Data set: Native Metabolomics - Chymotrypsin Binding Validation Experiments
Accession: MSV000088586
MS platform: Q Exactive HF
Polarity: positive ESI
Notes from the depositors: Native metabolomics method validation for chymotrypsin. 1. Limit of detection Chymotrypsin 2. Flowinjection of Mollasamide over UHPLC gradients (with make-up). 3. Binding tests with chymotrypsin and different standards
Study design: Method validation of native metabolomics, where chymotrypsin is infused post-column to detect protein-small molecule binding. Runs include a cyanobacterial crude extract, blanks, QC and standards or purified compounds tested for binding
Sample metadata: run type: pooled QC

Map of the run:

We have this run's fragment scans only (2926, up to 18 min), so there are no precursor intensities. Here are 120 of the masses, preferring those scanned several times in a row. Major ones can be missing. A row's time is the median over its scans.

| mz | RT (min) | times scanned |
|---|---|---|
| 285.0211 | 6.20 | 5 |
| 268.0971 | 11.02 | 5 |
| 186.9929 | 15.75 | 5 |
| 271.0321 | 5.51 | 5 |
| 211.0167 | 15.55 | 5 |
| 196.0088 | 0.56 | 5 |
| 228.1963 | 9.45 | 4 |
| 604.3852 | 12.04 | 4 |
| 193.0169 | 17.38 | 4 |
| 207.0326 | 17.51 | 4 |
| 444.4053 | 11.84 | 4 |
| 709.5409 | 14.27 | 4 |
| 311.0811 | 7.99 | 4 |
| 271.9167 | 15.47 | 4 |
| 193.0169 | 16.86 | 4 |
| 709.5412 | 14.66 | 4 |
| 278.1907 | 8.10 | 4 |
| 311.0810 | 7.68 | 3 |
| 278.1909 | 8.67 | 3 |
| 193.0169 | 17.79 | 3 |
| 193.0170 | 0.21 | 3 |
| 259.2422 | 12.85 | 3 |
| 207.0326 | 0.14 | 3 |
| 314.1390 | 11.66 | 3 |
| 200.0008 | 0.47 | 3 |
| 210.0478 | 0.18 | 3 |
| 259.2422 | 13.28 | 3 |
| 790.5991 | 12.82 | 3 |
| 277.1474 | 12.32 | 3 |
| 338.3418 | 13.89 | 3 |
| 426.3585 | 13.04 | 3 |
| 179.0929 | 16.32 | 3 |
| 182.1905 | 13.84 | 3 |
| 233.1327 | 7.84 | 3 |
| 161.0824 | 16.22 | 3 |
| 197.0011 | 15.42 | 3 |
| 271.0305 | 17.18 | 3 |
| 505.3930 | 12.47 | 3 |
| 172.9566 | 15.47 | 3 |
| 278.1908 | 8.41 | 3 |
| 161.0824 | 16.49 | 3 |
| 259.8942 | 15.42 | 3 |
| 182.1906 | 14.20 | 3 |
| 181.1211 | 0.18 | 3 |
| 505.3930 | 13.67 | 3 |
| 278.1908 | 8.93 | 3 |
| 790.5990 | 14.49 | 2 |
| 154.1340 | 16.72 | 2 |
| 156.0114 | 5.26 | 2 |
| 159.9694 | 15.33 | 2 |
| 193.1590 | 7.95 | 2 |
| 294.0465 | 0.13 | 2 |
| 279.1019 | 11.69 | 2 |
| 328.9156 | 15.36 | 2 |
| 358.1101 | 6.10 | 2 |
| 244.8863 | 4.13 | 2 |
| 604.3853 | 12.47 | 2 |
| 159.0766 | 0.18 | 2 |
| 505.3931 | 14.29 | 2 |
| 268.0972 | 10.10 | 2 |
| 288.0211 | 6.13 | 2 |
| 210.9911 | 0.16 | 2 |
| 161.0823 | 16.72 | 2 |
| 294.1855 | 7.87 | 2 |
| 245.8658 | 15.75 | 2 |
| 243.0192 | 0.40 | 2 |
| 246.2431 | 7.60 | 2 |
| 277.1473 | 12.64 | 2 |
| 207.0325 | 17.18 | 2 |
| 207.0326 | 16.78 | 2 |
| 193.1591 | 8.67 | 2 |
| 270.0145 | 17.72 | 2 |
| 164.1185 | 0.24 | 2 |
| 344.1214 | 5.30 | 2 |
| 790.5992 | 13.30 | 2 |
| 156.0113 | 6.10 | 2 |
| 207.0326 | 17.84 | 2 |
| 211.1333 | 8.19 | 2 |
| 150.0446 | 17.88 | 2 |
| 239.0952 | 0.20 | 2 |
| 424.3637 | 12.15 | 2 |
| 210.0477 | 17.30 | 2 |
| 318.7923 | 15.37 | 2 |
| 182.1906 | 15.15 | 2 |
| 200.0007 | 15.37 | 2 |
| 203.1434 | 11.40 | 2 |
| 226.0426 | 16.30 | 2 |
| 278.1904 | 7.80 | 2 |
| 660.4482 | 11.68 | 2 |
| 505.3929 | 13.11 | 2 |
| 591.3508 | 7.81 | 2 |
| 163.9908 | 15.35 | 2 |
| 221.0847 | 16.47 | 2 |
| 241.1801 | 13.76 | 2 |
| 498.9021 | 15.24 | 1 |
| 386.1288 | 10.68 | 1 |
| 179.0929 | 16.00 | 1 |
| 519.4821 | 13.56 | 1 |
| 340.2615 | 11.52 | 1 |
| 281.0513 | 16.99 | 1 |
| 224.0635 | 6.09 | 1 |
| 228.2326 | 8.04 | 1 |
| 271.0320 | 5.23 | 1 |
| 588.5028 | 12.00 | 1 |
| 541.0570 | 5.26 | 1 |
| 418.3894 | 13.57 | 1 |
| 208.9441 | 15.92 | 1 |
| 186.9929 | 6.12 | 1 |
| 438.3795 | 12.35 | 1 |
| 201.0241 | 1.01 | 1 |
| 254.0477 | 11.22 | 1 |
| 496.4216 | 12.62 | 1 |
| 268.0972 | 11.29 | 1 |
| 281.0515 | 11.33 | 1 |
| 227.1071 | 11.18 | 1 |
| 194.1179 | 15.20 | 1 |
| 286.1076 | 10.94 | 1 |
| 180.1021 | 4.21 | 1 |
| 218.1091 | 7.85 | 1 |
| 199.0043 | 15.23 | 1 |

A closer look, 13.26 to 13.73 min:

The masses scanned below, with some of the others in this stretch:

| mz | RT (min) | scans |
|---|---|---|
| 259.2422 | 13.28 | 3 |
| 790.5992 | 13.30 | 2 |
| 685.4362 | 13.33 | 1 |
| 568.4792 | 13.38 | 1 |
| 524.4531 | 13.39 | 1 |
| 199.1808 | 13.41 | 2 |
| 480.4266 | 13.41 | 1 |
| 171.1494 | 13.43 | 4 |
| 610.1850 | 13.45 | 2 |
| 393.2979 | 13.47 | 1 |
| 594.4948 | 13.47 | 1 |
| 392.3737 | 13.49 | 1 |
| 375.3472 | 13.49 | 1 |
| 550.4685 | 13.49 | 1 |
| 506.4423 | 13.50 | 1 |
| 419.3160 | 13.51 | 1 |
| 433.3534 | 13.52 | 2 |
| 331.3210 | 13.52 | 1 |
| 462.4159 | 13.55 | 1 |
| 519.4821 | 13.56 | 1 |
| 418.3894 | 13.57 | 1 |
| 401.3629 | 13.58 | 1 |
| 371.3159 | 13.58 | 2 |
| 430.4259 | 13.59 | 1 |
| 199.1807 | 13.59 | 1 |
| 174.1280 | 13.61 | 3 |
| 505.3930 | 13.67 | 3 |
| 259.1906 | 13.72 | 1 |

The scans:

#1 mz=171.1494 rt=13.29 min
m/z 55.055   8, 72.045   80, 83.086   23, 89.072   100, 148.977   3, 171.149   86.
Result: C9H19N2O+; most likely C9H18N2O as [M+H]+. No structure assigned.
Possible structures for C9H18N2O [M+H]+ (probability):
3-Cyclohexyl-1,1-dimethylurea, CN(C)C(=O)NC1CCCCC1 0.24
none of these 0.76
Fragment ions:
m/z 171.149 C9H19N2O+ precursor
m/z 89.072 C3H9N2O+
m/z 83.086 C6H11+
m/z 72.045 C3H6NO+
m/z 55.055 C4H7+

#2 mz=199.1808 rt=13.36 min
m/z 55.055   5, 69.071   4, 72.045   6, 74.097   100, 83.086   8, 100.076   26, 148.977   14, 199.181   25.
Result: C11H23N2O+; most likely C11H22N2O as [M+H]+. No structure assigned.
Possible structures for C11H22N2O [M+H]+ (probability):
3-cyclohexyl-1,1-diethylurea, CCN(CC)C(=O)NC1CCCCC1 0.20
none of these 0.80
Fragment ions:
m/z 199.181 C11H23N2O+ precursor
m/z 100.076 C5H10NO+
m/z 83.086 C6H11+
m/z 74.097 C4H12N+
m/z 72.045 C3H6NO+
m/z 55.055 C4H7+

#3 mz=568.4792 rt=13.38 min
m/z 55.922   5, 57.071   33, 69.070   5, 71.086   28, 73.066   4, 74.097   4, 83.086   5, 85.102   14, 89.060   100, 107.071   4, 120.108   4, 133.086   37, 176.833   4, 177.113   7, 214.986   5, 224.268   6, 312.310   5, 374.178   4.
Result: Tentatively CCCCCCCCCCCCCCCCOCCOCCOCCOCCOCCOCCOCCO or a related isomer (C30H62O8, [M+NH4]+).
Fragment ions:
m/z 85.102 C6H13+
m/z 83.086 C6H11+
m/z 71.086 C5H11+
m/z 69.070 C5H9+
m/z 57.071 C4H9+

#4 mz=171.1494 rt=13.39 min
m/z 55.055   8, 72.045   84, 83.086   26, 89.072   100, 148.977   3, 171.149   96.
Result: C9H19N2O+; most likely C9H18N2O as [M+H]+. No structure assigned.
Possible structures for C9H18N2O [M+H]+ (probability):
3-Cyclohexyl-1,1-dimethylurea, CN(C)C(=O)NC1CCCCC1 0.24
none of these 0.76
Fragment ions:
m/z 171.149 C9H19N2O+ precursor
m/z 89.072 C3H9N2O+
m/z 83.086 C6H11+
m/z 72.045 C3H6NO+
m/z 55.055 C4H7+

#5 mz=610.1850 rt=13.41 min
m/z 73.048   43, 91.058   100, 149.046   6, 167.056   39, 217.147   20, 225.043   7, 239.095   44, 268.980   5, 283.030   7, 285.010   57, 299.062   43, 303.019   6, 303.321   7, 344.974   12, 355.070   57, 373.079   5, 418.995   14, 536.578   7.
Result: Reads as siloxane background ion.

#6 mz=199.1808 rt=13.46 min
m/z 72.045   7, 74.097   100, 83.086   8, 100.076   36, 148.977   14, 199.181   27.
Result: C11H23N2O+; most likely C11H22N2O as [M+H]+. No structure assigned.
Possible structures for C11H22N2O [M+H]+ (probability):
3-cyclohexyl-1,1-diethylurea, CCN(CC)C(=O)NC1CCCCC1 0.20
none of these 0.80
Fragment ions:
m/z 199.181 C11H23N2O+ precursor
m/z 100.076 C5H10NO+
m/z 83.086 C6H11+
m/z 74.097 C4H12N+
m/z 72.045 C3H6NO+

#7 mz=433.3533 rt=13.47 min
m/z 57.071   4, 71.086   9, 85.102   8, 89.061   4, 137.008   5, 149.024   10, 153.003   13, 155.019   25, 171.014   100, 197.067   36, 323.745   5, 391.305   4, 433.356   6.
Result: Low-mass fragments fit 85.102 C6H13+, 71.086 C5H11+.

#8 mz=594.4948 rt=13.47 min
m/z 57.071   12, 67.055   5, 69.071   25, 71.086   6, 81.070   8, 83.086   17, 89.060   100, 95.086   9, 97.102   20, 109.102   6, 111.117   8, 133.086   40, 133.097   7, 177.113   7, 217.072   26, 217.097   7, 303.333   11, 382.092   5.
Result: Tentatively CCCCCCCCC=CCCCCCCCCOCCOCCOCCOCCOCCOCCOCCO or a related isomer (C32H64O8, [M+NH4]+). Likely class: Organooxygen compounds.
Fragment ions:
m/z 217.072 C9H13O6+
m/z 111.117 C8H15+
m/z 109.102 C8H13+
m/z 97.102 C7H13+
m/z 95.086 C7H11+
m/z 83.086 C6H11+
m/z 81.070 C6H9+
m/z 71.086 C5H11+
m/z 69.071 C5H9+
m/z 67.055 C5H7+
m/z 57.071 C4H9+

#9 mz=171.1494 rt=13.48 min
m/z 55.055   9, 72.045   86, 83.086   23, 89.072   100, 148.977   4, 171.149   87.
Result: C9H19N2O+; most likely C9H18N2O as [M+H]+. No structure assigned.
Possible structures for C9H18N2O [M+H]+ (probability):
3-Cyclohexyl-1,1-dimethylurea, CN(C)C(=O)NC1CCCCC1 0.24
none of these 0.76
Fragment ions:
m/z 171.149 C9H19N2O+ precursor
m/z 89.072 C3H9N2O+
m/z 83.086 C6H11+
m/z 72.045 C3H6NO+
m/z 55.055 C4H7+

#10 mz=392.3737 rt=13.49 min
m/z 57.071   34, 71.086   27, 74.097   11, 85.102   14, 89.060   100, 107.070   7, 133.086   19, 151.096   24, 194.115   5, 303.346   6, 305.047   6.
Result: Tentatively 2-[2-(2-hexadecoxyethoxy)ethoxy]ethanol, CCCCCCCCCCCCCCCCOCCOCCOCCO or a related isomer (C22H46O4, [M+NH4]+). Likely class: Organooxygen compounds.
Fragment ions:
m/z 151.096 C6H15O4+
m/z 107.070 C4H11O3+
m/z 85.102 C6H13+
m/z 71.086 C5H11+
m/z 57.071 C4H9+

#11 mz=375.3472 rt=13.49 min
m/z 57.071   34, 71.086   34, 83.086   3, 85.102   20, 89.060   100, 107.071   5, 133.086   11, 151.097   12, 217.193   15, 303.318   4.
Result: Comes out with scan 10, and together they fit one molecule, C22H46O4, as [M+NH4]+ there and [M+H]+ here. Going by this scan only: Tentatively 1-[2-[2-(2-butoxyethoxy)ethoxy]ethoxy]dodecane, CCCCCCCCCCCCOCCOCCOCCOCCCC or a related isomer (C22H46O4, [M+H]+).
Fragment ions:
m/z 151.097 C6H15O4+
m/z 107.071 C4H11O3+
m/z 85.102 C6H13+
m/z 71.086 C5H11+
m/z 57.071 C4H9+

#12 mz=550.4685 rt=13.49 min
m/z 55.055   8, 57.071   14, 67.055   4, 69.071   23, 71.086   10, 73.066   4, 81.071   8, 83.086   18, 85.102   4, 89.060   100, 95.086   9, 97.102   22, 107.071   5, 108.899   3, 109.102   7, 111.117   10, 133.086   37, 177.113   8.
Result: Tentatively CCCCCCCCC=CCCCCCCCCOCCOCCOCCOCCOCCOCCO or a related isomer (C30H60O7, [M+NH4]+). Likely class: Organooxygen compounds.
Fragment ions:
m/z 111.117 C8H15+
m/z 109.102 C8H13+
m/z 107.071 C4H11O3+
m/z 97.102 C7H13+
m/z 95.086 C7H11+
m/z 85.102 C6H13+
m/z 83.086 C6H11+
m/z 81.071 C6H9+
m/z 73.066 C4H9O+
m/z 71.086 C5H11+
m/z 69.071 C5H9+
m/z 57.071 C4H9+
m/z 55.055 C4H7+

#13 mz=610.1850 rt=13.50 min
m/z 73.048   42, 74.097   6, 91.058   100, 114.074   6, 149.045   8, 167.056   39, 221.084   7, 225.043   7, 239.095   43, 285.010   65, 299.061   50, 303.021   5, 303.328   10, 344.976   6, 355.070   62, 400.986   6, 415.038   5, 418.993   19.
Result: Reads as siloxane background ion.

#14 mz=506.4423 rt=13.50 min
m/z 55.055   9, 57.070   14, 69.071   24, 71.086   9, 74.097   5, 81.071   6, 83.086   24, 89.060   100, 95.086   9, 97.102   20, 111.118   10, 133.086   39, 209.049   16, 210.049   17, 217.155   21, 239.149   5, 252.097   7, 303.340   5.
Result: Tentatively CCCCCCCCC=CCCCCCCCCOCCOCCOCCOCCOCCO or a related isomer (C28H56O6, [M+NH4]+).
Fragment ions:
m/z 239.149 C10H23O6+
m/z 111.118 C8H15+
m/z 97.102 C7H13+
m/z 95.086 C7H11+
m/z 83.086 C6H11+
m/z 81.071 C6H9+
m/z 71.086 C5H11+
m/z 69.071 C5H9+
m/z 57.070 C4H9+
m/z 55.055 C4H7+

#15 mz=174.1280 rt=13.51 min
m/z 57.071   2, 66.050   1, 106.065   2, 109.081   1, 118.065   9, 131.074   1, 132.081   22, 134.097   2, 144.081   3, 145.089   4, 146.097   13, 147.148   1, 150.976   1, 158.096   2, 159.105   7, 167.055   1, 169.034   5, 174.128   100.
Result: Likely 2,2,4-Trimethyl-1,2-dihydroquinoline, CC1=CC(C)(C)Nc2ccccc21 (C12H15N, [M+H]+).
Possible structures for C12H15N [M+H]+ (probability):
2,2,4-Trimethyl-1,2-dihydroquinoline, CC1=CC(C)(C)Nc2ccccc21 0.85
none of these 0.15
Fragment ions:
m/z 174.128 C12H16N+ precursor
m/z 159.105 C11H13N+•
m/z 158.096 C11H12N+
m/z 146.097 C10H12N+
m/z 145.089 C10H11N+•
m/z 144.081 C10H10N+
m/z 134.097 C9H12N+
m/z 132.081 C9H10N+
m/z 118.065 C8H8N+
m/z 106.065 C7H8N+
m/z 57.071 C4H9+

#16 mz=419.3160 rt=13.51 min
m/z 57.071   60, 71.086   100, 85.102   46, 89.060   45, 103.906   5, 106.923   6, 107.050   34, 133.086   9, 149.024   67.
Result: Composition C26H43O4+; not identified further. Likely class: Benzene and substituted derivatives.
Fragment ions:
m/z 149.024 C8H5O3+
m/z 107.050 C7H7O+
m/z 85.102 C6H13+
m/z 71.086 C5H11+
m/z 57.071 C4H9+

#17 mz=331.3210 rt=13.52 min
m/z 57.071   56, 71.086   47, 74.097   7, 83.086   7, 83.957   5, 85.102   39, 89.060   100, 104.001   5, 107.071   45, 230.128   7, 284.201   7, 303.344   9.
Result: C20H43O3+; most likely C20H42O3 as [M+H]+. No structure assigned. Likely class: Organooxygen compounds.
Possible structures for C20H42O3 [M+H]+ (probability):
1-[2-(2-butoxyethoxy)ethoxy]dodecane, CCCCCCCCCCCCOCCOCCOCCCC 0.49
2-(2-hexadecoxyethoxy)ethanol, CCCCCCCCCCCCCCCCOCCOCCO 0.09
none of these 0.42
Fragment ions:
m/z 107.071 C4H11O3+
m/z 85.102 C6H13+
m/z 83.086 C6H11+
m/z 71.086 C5H11+
m/z 57.071 C4H9+

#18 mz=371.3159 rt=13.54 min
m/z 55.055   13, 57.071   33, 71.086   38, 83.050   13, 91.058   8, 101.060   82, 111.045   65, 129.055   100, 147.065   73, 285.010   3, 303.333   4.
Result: C22H42O4, seen as [M+H]+. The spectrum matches Di(2-ethylhexyl) adipate, C(CC)(CCCC)COC(=O)CCCCC(=O)OCC(CC)CCCC (MSI level 2). Regioisomers cannot be ruled out by MS2.
Fragment ions:
m/z 147.065 C6H11O4+
m/z 129.055 C6H9O3+
m/z 111.045 C6H7O2+
m/z 101.060 C5H9O2+
m/z 83.050 C5H7O+
m/z 71.086 C5H11+
m/z 57.071 C4H9+ (piece *CCCC)
m/z 55.055 C4H7+

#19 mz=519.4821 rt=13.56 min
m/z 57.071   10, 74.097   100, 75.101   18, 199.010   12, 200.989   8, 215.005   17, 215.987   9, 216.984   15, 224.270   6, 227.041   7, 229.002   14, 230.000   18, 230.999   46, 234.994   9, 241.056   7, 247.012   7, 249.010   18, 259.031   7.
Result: Low-mass fragments fit 74.097 C4H12N+, 57.071 C4H9+.

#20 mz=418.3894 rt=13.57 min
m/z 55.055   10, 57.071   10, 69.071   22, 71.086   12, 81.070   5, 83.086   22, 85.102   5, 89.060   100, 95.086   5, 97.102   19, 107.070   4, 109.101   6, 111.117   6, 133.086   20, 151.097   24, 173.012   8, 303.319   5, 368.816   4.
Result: C24H52NO4+; most likely C24H48O4 as [M+NH4]+. No structure assigned.
Possible structures for C24H48O4 [M+NH4]+ (probability):
2-[2-[2-[(Z)-octadec-9-enoxy]ethoxy]ethoxy]ethanol, CCCCCCCCC=CCCCCCCCCOCCOCCOCCO 0.44
none of these 0.56
Fragment ions:
m/z 151.097 C6H15O4+
m/z 111.117 C8H15+
m/z 109.101 C8H13+
m/z 107.070 C4H11O3+
m/z 97.102 C7H13+
m/z 95.086 C7H11+
m/z 85.102 C6H13+
m/z 83.086 C6H11+
m/z 81.070 C6H9+
m/z 71.086 C5H11+
m/z 69.071 C5H9+
m/z 57.071 C4H9+
m/z 55.055 C4H7+

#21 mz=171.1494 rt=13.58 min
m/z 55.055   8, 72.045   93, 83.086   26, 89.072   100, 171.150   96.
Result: C9H19N2O+; most likely C9H18N2O as [M+H]+. No structure assigned.
Possible structures for C9H18N2O [M+H]+ (probability):
3-Cyclohexyl-1,1-dimethylurea, CN(C)C(=O)NC1CCCCC1 0.24
none of these 0.76
Fragment ions:
m/z 171.150 C9H19N2O+ precursor
m/z 89.072 C3H9N2O+
m/z 83.086 C6H11+
m/z 72.045 C3H6NO+
m/z 55.055 C4H7+

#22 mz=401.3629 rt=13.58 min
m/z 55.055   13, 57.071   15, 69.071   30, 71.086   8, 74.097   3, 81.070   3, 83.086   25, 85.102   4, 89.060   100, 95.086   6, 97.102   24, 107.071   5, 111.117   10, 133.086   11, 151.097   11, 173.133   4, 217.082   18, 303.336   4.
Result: Elutes with scan 20, and the two masses fit one molecule, C24H48O4, as [M+NH4]+ there and [M+H]+ here. The ion is then C24H49O4+.
Possible structures for C24H48O4 [M+H]+ (probability):
2-[2-[2-[(Z)-octadec-9-enoxy]ethoxy]ethoxy]ethanol, CCCCCCCCC=CCCCCCCCCOCCOCCOCCO 0.47
none of these 0.53
Fragment ions:
m/z 173.133 C13H17+
m/z 151.097 C6H15O4+
m/z 111.117 C8H15+
m/z 107.071 C4H11O3+
m/z 97.102 C7H13+
m/z 95.086 C7H11+
m/z 83.086 C6H11+
m/z 71.086 C5H11+
m/z 69.071 C5H9+
m/z 57.071 C4H9+
m/z 55.055 C4H7+

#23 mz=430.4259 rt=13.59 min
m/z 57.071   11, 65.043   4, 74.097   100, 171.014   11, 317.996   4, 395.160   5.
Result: Best ion formula, uncertain: C26H56NO3+.
Fragment ions:
m/z 57.071 C4H9+

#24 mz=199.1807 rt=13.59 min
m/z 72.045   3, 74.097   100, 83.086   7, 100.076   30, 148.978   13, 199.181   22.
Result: C11H23N2O+; most likely C11H22N2O as [M+H]+. No structure assigned.
Possible structures for C11H22N2O [M+H]+ (probability):
3-cyclohexyl-1,1-diethylurea, CCN(CC)C(=O)NC1CCCCC1 0.20
none of these 0.80
Fragment ions:
m/z 199.181 C11H23N2O+ precursor
m/z 100.076 C5H10NO+
m/z 83.086 C6H11+
m/z 74.097 C4H12N+

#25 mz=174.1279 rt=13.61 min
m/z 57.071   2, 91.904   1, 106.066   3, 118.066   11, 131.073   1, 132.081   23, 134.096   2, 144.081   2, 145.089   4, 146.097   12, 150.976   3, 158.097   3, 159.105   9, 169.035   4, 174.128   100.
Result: Likely 2,2,4-Trimethyl-1,2-dihydroquinoline, CC1=CC(C)(C)Nc2ccccc21 (C12H15N, [M+H]+).
Possible structures for C12H15N [M+H]+ (probability):
2,2,4-Trimethyl-1,2-dihydroquinoline, CC1=CC(C)(C)Nc2ccccc21 0.85
none of these 0.15
Fragment ions:
m/z 174.128 C12H16N+ precursor
m/z 159.105 C11H13N+•
m/z 158.097 C11H12N+
m/z 146.097 C10H12N+
m/z 145.089 C10H11N+•
m/z 144.081 C10H10N+
m/z 134.096 C9H12N+
m/z 132.081 C9H10N+
m/z 118.066 C8H8N+
m/z 106.066 C7H8N+
m/z 57.071 C4H9+

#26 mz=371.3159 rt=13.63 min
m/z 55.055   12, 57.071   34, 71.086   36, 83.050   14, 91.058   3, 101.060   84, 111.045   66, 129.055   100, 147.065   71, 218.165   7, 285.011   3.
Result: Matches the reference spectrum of Di(2-ethylhexyl) adipate. Formula C22H42O4, ion [M+H]+, structure CCCCC(CC)COC(=O)CCCCC(=O)OCC(CC)CCCC. Isomers are not excluded.
Fragment ions:
m/z 147.065 C6H11O4+
m/z 129.055 C6H9O3+
m/z 111.045 C6H7O2+
m/z 101.060 C5H9O2+
m/z 83.050 C5H7O+
m/z 71.086 C5H11+
m/z 57.071 C4H9+ (piece *CCCC)
m/z 55.055 C4H7+

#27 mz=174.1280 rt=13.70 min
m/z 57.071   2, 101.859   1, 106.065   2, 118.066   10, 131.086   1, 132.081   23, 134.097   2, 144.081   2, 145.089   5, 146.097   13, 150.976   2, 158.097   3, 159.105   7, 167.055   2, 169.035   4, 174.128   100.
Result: C12H16N+; most likely C12H15N as [M+H]+. No structure assigned.
Possible structures for C12H15N [M+H]+ (probability):
2,2,4-Trimethyl-1,2-dihydroquinoline, CC1=CC(C)(C)Nc2ccccc21 0.20
none of these 0.80
Fragment ions:
m/z 174.128 C12H16N+ precursor
m/z 159.105 C11H13N+•
m/z 158.097 C11H12N+
m/z 146.097 C10H12N+
m/z 145.089 C10H11N+•
m/z 144.081 C10H10N+
m/z 134.097 C9H12N+
m/z 132.081 C9H10N+
m/z 131.086 C10H11+
m/z 118.066 C8H8N+
m/z 106.065 C7H8N+
m/z 57.071 C4H9+

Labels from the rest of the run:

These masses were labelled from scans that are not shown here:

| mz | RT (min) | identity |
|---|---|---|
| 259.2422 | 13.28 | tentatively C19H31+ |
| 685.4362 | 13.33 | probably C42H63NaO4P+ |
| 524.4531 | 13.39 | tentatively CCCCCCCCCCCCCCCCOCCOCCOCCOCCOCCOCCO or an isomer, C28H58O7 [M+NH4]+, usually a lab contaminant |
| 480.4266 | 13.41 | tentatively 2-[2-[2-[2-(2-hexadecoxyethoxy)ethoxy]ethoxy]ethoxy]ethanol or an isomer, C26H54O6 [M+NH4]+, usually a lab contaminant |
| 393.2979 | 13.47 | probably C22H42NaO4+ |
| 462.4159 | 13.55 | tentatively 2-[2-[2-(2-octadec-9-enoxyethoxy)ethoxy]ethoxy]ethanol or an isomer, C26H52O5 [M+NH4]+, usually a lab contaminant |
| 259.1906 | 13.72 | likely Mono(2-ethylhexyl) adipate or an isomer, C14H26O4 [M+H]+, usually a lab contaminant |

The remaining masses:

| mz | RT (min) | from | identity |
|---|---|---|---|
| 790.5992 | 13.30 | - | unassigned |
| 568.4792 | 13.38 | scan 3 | tentatively CCCCCCCCCCCCCCCCOCCOCCOCCOCCOCCOCCOCCO or an isomer, C30H62O8 [M+NH4]+, usually a lab contaminant |
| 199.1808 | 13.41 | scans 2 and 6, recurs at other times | probably C11H22N2O [M+H]+ (perhaps background, or a peak's tail) |
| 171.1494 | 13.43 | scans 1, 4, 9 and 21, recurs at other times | probably C9H18N2O [M+H]+ (perhaps background, or a peak's tail) |
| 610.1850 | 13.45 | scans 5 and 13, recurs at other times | probably a siloxane background ion (perhaps background, or a peak's tail) |
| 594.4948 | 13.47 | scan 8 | tentatively CCCCCCCCC=CCCCCCCCCOCCOCCOCCOCCOCCOCCOCCO or an isomer, C32H64O8 [M+NH4]+, usually a lab contaminant |
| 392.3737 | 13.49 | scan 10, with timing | tentatively 2-[2-(2-hexadecoxyethoxy)ethoxy]ethanol or an isomer, C22H46O4 [M+NH4]+, usually a lab contaminant, though it may just be [M+NH4]+ of the molecule that gives 375.3472 (C22H46O4), usually a lab contaminant |
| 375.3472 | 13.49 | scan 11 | tentatively 1-[2-[2-(2-butoxyethoxy)ethoxy]ethoxy]dodecane or an isomer, C22H46O4 [M+H]+, usually a lab contaminant |
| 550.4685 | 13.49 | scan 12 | tentatively CCCCCCCCC=CCCCCCCCCOCCOCCOCCOCCOCCOCCO or an isomer, C30H60O7 [M+NH4]+, usually a lab contaminant |
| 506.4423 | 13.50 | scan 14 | tentatively CCCCCCCCC=CCCCCCCCCOCCOCCOCCOCCOCCO or an isomer, C28H56O6 [M+NH4]+, usually a lab contaminant |
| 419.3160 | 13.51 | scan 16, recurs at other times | C26H43O4+ (perhaps background, or a peak's tail) |
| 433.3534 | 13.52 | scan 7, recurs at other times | unassigned (perhaps background, or a peak's tail) |
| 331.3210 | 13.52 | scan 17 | probably C20H42O3 [M+H]+ |
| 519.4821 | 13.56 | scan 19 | unassigned |
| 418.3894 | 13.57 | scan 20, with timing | probably [M+NH4]+ of the molecule that gives 401.3629 (C24H48O4) |
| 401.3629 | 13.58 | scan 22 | probably C24H48O4 [M+H]+ |
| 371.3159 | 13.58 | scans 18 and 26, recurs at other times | putatively Di(2-ethylhexyl) adipate, C22H42O4 [M+H]+, usually a lab contaminant (perhaps background, or a peak's tail) |
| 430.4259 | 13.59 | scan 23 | tentatively C26H56NO3+ |
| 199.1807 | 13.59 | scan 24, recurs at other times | probably C11H22N2O [M+H]+ (perhaps background, or a peak's tail) |
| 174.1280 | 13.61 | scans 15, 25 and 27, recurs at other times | likely 2,2,4-Trimethyl-1,2-dihydroquinoline, C12H15N [M+H]+, usually a lab contaminant (perhaps background, or a peak's tail) |
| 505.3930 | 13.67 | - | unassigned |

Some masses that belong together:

- At 13.58 min, 2 masses probably come from one molecule, C24H48O4: 401.3629 [M+H]+ and 418.3894 [M+NH4]+.